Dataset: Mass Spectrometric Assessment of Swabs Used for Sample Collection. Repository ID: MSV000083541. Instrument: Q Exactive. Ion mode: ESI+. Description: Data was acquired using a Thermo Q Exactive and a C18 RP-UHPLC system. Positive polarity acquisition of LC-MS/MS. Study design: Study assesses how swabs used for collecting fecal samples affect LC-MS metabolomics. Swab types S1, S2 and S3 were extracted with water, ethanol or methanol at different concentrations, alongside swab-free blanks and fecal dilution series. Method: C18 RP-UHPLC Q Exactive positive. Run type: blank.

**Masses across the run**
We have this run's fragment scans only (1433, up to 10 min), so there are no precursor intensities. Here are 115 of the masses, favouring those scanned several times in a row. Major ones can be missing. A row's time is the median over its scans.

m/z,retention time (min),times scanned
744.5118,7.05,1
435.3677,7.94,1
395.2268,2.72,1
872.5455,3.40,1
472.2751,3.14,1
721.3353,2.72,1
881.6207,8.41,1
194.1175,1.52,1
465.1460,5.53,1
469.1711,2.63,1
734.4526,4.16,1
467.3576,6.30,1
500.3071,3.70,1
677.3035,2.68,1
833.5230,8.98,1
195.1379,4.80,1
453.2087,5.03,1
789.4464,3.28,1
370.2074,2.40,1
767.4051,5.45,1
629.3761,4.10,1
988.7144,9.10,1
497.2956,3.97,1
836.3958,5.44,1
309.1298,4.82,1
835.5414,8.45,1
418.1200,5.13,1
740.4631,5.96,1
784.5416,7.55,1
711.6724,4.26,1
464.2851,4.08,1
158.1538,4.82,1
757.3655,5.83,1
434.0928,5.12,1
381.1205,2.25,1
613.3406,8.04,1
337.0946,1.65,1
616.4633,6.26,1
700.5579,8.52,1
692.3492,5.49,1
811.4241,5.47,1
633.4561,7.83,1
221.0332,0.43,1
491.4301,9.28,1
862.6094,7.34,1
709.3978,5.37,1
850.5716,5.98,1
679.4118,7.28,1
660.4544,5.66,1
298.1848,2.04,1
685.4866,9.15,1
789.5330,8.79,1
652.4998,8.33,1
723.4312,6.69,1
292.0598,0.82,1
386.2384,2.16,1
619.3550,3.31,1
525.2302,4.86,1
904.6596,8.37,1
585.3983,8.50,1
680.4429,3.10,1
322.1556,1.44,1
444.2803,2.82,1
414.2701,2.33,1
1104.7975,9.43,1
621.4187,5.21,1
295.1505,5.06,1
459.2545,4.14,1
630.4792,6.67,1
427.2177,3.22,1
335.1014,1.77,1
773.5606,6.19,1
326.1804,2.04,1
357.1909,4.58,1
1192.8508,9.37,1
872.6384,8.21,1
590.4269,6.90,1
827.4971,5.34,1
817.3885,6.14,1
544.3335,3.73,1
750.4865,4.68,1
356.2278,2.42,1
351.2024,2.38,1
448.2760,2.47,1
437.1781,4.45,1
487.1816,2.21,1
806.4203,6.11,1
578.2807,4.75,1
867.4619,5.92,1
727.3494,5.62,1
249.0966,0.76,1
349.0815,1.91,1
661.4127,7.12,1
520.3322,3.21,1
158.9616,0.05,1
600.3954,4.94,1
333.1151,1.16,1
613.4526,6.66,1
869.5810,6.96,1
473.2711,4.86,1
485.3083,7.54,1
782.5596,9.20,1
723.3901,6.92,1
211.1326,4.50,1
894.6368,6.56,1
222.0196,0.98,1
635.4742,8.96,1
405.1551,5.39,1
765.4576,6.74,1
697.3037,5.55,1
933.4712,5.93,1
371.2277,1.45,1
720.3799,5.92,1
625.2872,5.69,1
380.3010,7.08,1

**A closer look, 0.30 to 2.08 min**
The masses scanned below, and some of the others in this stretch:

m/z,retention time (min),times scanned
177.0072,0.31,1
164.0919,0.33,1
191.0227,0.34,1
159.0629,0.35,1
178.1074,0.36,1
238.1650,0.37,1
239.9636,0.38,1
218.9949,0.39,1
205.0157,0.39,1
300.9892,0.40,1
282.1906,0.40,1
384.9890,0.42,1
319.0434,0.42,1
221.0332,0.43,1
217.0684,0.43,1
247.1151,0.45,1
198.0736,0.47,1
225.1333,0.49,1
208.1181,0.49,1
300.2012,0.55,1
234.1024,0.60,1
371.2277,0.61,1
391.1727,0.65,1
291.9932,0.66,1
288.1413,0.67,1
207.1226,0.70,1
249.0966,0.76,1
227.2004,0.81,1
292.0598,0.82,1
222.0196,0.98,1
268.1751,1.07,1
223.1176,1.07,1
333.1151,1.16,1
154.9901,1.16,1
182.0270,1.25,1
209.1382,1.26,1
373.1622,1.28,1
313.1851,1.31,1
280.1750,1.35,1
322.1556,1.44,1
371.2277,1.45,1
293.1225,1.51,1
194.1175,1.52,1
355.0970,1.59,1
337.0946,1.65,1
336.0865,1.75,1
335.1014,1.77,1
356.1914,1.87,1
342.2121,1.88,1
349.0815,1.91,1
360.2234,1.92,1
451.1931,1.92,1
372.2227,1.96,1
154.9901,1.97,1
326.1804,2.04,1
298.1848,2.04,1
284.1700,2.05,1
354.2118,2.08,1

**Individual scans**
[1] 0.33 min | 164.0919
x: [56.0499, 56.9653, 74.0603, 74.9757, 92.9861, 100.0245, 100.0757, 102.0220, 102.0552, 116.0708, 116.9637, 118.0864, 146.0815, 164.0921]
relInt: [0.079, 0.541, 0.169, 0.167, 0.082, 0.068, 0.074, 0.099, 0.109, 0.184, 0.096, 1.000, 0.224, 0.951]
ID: C6H14NO4+; most likely C6H13NO4 as [M+H]+. No structure assigned. (p = 0.99). Likely class: Carboxylic acids and derivatives.
Fragment ions: 164.0921 C6H14NO4+ (precursor); 146.0815 C6H12NO3+ (H2O lost); 118.0864 C5H12NO2+ (CH2O2 lost); 116.0708 C5H10NO2+ (CH4O2 lost); 102.0552 C4H8NO2+ (C2H6O2 lost); 100.0757 C5H10NO+ (CH2O2 + H2O lost); 74.0603 C3H8NO+ (C3H6O3 lost); 56.0499 C3H6N+

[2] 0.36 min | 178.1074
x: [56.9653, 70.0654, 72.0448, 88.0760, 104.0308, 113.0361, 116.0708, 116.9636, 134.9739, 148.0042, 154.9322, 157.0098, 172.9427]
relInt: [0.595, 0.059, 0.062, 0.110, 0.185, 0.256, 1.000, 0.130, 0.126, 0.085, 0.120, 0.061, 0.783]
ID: C7H16NO4+; most likely C7H15NO4 as [M+H]+. No structure assigned. Much of the strong signal is not assigned to this ion.

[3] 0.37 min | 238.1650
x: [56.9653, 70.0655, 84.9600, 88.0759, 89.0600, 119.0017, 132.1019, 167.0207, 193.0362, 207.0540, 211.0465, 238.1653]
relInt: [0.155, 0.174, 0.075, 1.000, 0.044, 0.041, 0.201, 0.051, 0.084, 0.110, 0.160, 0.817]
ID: C10H24NO5+; most likely C10H23NO5 as [M+H]+. No structure assigned. (p = 0.99).
Fragment ions: 238.1653 C10H24NO5+ (precursor); 132.1019 C6H14NO2+; 89.0600 C4H9O2+; 88.0759 C4H10NO+; 70.0655 C4H8N+
Structure candidates for C10H23NO5 [M+H]+, most likely first: OCCNCCOCCOCCOCCO, p=0.35; other, p=0.65

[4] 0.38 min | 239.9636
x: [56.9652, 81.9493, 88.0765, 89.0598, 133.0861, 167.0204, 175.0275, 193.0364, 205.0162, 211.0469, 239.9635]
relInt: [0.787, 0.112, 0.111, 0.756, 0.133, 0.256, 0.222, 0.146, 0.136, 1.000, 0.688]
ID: No confident formula. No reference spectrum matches.

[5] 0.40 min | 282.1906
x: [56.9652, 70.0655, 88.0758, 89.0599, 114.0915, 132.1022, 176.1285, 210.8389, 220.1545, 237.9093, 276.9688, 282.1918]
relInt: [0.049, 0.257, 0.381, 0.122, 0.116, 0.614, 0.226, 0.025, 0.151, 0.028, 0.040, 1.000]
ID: C12H28NO6+; most likely C12H27NO6 as [M+H]+. No structure assigned. (p = 0.99).
Fragment ions: 282.1918 C12H28NO6+ (precursor); 220.1545 C10H22NO4+ (C2H6O2 lost); 176.1285 C8H18NO3+; 132.1022 C6H14NO2+; 114.0915 C6H12NO+; 89.0599 C4H9O2+; 88.0758 C4H10NO+; 70.0655 C4H8N+
Structure candidates for C12H27NO6 [M+H]+, most likely first: OCCOCCOCCOCCN(CCO)CCO, p=0.43; OCCOCCNCCOCCOCCOCCO, p=0.10; OCCNCCOCCOCCOCCOCCO, p=0.04; 2-[2-[bis[2-(2-hydroxyethoxy)ethyl]amino]ethoxy]ethanol, OCCOCCN(CCOCCO)CCOCCO, p=0.03; other, p=0.40

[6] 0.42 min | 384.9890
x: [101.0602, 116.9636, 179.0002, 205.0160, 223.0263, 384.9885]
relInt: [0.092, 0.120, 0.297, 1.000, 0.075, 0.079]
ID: By mass alone: 101.0602 C5H9O2+. Formula candidates: C14H10ClN2O7S+ 0.48. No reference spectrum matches.

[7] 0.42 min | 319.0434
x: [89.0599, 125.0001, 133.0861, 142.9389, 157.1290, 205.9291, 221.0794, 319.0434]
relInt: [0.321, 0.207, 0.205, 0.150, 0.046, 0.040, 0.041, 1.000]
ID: By mass alone: 89.0599 C4H9O2+. Often a marker: 89.0599 (polyethylene glycol unit); isomers are possible. No confident formula. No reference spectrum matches.

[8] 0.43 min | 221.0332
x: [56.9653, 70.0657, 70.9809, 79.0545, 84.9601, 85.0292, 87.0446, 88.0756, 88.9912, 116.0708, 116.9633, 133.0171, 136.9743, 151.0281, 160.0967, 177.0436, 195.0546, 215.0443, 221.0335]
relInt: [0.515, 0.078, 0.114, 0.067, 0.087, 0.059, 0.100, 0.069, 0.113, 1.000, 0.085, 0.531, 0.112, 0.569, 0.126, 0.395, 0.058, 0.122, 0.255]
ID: Reads as calcium adduct ion (CaC6H13O6+). (p = 0.58)

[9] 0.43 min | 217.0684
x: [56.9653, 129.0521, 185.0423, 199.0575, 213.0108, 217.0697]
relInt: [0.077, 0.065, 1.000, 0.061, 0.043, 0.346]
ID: C7H14NaO6+; most likely C7H14O6 as [M+Na]+. No structure assigned. (p = 0.95).
Fragment ions: 217.0697 C7H14NaO6+ (precursor); 199.0575 C7H12NaO5+ (H2O lost); 185.0423 C6H10NaO5+ (CH4O lost); 129.0521 C4H10NaO3+ (C3H4O3 lost)

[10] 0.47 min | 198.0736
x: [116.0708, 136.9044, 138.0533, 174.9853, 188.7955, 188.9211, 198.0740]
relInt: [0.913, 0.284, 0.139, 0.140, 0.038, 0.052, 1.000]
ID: C7H13NNaO4+; most likely C7H13NO4 as [M+Na]+. No structure assigned. Another ion of the same compound would help confirm this. (p = 0.87).
Fragment ions: 198.0740 C7H13NNaO4+ (precursor); 138.0533 C5H9NNaO2+ (C2H4O2 lost); 116.0708 C5H10NO2+ (C2H3NaO2 lost)

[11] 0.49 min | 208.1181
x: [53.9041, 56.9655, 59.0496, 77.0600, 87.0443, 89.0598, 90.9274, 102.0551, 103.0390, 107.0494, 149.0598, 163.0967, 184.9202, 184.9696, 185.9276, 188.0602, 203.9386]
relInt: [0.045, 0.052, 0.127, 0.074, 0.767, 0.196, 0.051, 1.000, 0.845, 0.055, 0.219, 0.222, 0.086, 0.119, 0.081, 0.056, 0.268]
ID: C8H18NO5+; most likely C8H17NO5 as [M+H]+. No structure assigned. (p = 0.99). Likely class: Carboxylic acids and derivatives.
Fragment ions: 163.0967 C7H15O4+ (CH3NO lost); 107.0494 C7H7O+; 103.0390 C4H7O3+; 102.0551 C4H8NO2+; 89.0598 C4H9O2+; 87.0443 C4H7O2+; 77.0600 C3H9O2+; 59.0496 C3H7O+
Structure candidates for C8H17NO5 [M+H]+, most likely first: 2-[2-[2-(2-hydroxyethoxy)ethoxy]ethoxy]acetamide, NC(=O)COCCOCCOCCO, p=0.34; 2-[2-(2-hydroxyethoxy)ethoxy]ethyl 2-aminoacetate, NCC(=O)OCCOCCOCCO, p=0.10; other, p=0.56

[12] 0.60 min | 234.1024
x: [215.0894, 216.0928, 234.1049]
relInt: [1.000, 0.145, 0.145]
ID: Best ion formula, uncertain: C8H18NaO6+. What was isolated is the M+1 isotope of that ion. (p = 0.75)

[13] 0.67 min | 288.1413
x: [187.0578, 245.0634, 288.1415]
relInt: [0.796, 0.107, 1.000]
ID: C11H23NNaO6+; most likely C11H23NO6 as [M+Na]+. No structure assigned. (p = 0.88). Likely class: Carboxylic acids and derivatives. Another ion of the same compound would help confirm this.
Fragment ions: 288.1415 C11H23NNaO6+ (precursor); 187.0578 C6H12NaO5+

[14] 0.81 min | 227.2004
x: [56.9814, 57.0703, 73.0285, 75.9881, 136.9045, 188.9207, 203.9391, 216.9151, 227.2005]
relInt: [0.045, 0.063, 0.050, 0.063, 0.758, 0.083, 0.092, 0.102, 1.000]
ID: By mass alone: 73.0285 C3H5O2+, 57.0703 C4H9+. No confident formula. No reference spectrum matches.

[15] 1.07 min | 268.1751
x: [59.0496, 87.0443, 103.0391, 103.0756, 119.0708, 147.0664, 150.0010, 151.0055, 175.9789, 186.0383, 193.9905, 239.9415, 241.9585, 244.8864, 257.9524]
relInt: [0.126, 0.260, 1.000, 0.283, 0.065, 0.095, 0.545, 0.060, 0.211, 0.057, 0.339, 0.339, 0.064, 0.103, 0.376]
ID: C11H26NO6+; most likely C11H22O6 as [M+NH4]+. No structure assigned. Much of the strong signal is not assigned to this ion.

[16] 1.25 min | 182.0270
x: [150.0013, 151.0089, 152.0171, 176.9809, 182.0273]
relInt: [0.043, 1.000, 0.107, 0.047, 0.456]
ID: Ion formula C8H8NO2S+; adduct and structure open. (p = 0.96).
Fragment ions: 182.0273 C8H8NO2S+ (precursor); 152.0171 C7H6NOS+ (CH2O lost); 151.0089 C7H5NOS+•; 150.0013 C7H4NOS+ (CH4O lost)

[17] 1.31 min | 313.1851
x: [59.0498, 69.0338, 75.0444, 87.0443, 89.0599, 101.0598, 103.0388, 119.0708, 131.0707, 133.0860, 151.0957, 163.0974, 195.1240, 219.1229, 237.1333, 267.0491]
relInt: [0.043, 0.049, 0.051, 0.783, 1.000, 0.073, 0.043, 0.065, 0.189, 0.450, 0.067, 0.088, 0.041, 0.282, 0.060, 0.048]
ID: C13H29O8+; most likely C13H28O8 as [M+H]+. No structure assigned. (p = 0.98).
Fragment ions: 237.1333 C10H21O6+ (C3H8O2 lost); 219.1229 C10H19O5+; 163.0974 C7H15O4+; 151.0957 C6H15O4+; 131.0707 C6H11O3+; 119.0708 C5H11O3+; 103.0388 C4H7O3+; 101.0598 C5H9O2+; 89.0599 C4H9O2+; 87.0443 C4H7O2+; 75.0444 C3H7O2+; 69.0338 C4H5O+; 59.0498 C3H7O+

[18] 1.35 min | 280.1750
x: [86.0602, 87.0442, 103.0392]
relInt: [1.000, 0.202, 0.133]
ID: Ion formula C12H26NO6+; adduct and structure open. (p = 0.96).
Fragment ions: 103.0392 C4H7O3+; 87.0442 C4H7O2+; 86.0602 C4H8NO+

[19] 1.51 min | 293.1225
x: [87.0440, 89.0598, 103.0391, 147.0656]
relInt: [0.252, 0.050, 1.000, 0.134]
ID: C12H21O8+; most likely C12H20O8 as [M+H]+. No structure assigned. (p = 0.76).
Fragment ions: 147.0656 C6H11O4+; 103.0391 C4H7O3+; 89.0598 C4H9O2+; 87.0440 C4H7O2+
Structure candidates for C12H20O8 [M+H]+, most likely first: 1,4,7,10,13,16-hexaoxacyclooctadecane-2,11-dione, O=C1COCCOCCOC(=O)COCCOCCO1, p=0.16; 1,4,7,10,13,16-hexaoxacyclooctadecane-2,6-dione, O=C1COCC(=O)OCCOCCOCCOCCO1, p=0.14; 1,4,7,10,13,16-hexaoxacyclooctadecane-2,9-dione, O=C1COCCOCC(=O)OCCOCCOCCO1, p=0.05; other, p=0.65

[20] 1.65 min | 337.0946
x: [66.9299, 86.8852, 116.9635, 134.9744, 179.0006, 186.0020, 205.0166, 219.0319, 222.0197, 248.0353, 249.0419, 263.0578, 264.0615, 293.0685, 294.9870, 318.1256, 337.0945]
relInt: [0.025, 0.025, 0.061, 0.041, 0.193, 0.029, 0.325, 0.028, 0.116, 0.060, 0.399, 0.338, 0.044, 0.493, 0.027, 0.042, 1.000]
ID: Formula candidates: C13H21O8S+ 0.73; C16H18ClN2O4+ 0.16. Top candidate: [M+H]+ of C13H20O8S. Under C13H21O8S+: peaks explained: 293.0685 C11H17O7S+, 263.0578 C10H15O6S+, 249.0419 C9H13O6S+, 219.0319 C8H11O5S+, 205.0166 C7H9O5S+, 179.0006 C5H7O5S+, 134.9744 C3H3O4S+, 116.9635 C3HO3S+. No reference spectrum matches.

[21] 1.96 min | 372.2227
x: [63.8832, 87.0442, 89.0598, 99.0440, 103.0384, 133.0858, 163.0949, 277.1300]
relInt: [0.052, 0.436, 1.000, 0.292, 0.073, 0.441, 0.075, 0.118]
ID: C15H34NO9+; most likely C15H30O9 as [M+NH4]+. No structure assigned. (p = 0.91).
Fragment ions: 103.0384 C4H7O3+; 99.0440 C5H7O2+; 89.0598 C4H9O2+; 87.0442 C4H7O2+
Structure candidates for C15H30O9 [M+NH4]+, most likely first: O=C(O)CCOCCOCCOCCOCCOCCOCCO, p=0.23; COC(=O)COCCOCCOCCOCCOCCOCCO, p=0.10; other, p=0.67

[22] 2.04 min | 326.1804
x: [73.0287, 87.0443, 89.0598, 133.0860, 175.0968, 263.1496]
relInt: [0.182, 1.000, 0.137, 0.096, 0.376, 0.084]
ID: C13H28NO8+; most likely C13H24O8 as [M+NH4]+. No structure assigned. (p = 0.98). Likely class: Carboxylic acids and derivatives.
Fragment ions: 263.1496 C12H23O6+ (CH5NO2 lost); 175.0968 C8H15O4+; 89.0598 C4H9O2+; 87.0443 C4H7O2+; 73.0287 C3H5O2+
Structure candidates for C13H24O8 [M+NH4]+, most likely first: O=CCOCCOCCOCCOCCOCCOC=O (in silico), p=0.12; CC(=O)OCCOCCOCCOCCOCCOC=O (in silico), p=0.09; other, p=0.79

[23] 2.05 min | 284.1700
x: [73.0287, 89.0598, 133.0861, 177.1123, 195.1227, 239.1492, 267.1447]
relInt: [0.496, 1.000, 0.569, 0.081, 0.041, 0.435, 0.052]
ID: C11H26NO7+; most likely C11H22O7 as [M+NH4]+. No structure assigned. (p = 0.94). Likely class: Carboxylic acids and derivatives.
Fragment ions: 267.1447 C11H23O7+ (NH3 lost); 239.1492 C10H23O6+ (CH3NO lost); 195.1227 C8H19O5+ (C3H7NO2 lost); 89.0598 C4H9O2+; 73.0287 C3H5O2+
Structure candidates for C11H22O7 [M+NH4]+, most likely first: O=COCCOCCOCCOCCOCCO (in silico), p=0.21; other, p=0.79

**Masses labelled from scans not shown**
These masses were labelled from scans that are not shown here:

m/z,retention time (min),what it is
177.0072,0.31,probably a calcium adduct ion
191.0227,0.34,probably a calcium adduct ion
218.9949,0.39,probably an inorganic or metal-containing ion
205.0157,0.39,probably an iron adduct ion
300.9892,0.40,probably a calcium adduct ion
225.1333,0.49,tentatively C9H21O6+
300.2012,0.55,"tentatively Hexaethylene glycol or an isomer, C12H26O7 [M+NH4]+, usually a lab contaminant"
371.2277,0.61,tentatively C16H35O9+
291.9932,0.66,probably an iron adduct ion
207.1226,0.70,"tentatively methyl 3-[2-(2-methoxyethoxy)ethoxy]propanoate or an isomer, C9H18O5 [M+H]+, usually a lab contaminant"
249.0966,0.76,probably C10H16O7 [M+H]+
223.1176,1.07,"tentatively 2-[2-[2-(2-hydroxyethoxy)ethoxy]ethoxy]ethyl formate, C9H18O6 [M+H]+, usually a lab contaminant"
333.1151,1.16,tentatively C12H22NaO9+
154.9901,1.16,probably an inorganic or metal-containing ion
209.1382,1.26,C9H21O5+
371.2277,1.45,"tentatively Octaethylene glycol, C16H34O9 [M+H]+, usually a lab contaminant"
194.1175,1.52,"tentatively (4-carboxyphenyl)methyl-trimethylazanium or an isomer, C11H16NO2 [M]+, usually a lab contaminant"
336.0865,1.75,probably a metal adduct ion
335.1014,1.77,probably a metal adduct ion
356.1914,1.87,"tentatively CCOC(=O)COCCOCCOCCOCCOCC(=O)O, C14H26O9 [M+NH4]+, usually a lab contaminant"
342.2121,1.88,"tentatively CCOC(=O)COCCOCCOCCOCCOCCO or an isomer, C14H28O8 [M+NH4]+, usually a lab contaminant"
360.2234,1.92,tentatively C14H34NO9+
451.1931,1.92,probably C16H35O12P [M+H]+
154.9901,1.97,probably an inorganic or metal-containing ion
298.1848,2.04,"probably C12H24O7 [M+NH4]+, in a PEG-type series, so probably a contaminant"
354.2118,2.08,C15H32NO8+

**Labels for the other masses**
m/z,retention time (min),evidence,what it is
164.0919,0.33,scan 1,probably C6H13NO4 [M+H]+
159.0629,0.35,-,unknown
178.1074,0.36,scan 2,probably C7H15NO4 [M+H]+ (the spectrum may be mixed)
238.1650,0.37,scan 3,probably C10H23NO5 [M+H]+
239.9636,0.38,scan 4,unknown
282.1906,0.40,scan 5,probably C12H27NO6 [M+H]+
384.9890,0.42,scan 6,unknown
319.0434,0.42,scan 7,unknown
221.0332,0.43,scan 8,probably a calcium adduct ion
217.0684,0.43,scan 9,probably C7H14O6 [M+Na]+
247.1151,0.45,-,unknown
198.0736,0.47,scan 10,probably C7H13NO4 [M+Na]+
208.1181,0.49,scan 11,probably C8H17NO5 [M+H]+
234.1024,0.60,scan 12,perhaps an isotope peak of C8H18NaO6+
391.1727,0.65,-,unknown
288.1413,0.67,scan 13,probably C11H23NO6 [M+Na]+
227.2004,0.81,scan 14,unknown
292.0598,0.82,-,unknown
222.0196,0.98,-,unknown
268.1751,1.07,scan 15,probably C11H22O6 [M+NH4]+ (the spectrum may be mixed)
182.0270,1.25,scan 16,C8H8NO2S+
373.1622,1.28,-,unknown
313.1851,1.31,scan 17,probably C13H28O8 [M+H]+
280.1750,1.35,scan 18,C12H26NO6+
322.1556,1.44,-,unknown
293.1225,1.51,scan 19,probably C12H20O8 [M+H]+
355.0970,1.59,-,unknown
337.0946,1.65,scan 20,unknown
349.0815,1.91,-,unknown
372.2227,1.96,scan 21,probably C15H30O9 [M+NH4]+
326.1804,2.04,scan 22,probably C13H24O8 [M+NH4]+
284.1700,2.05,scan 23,probably C11H22O7 [M+NH4]+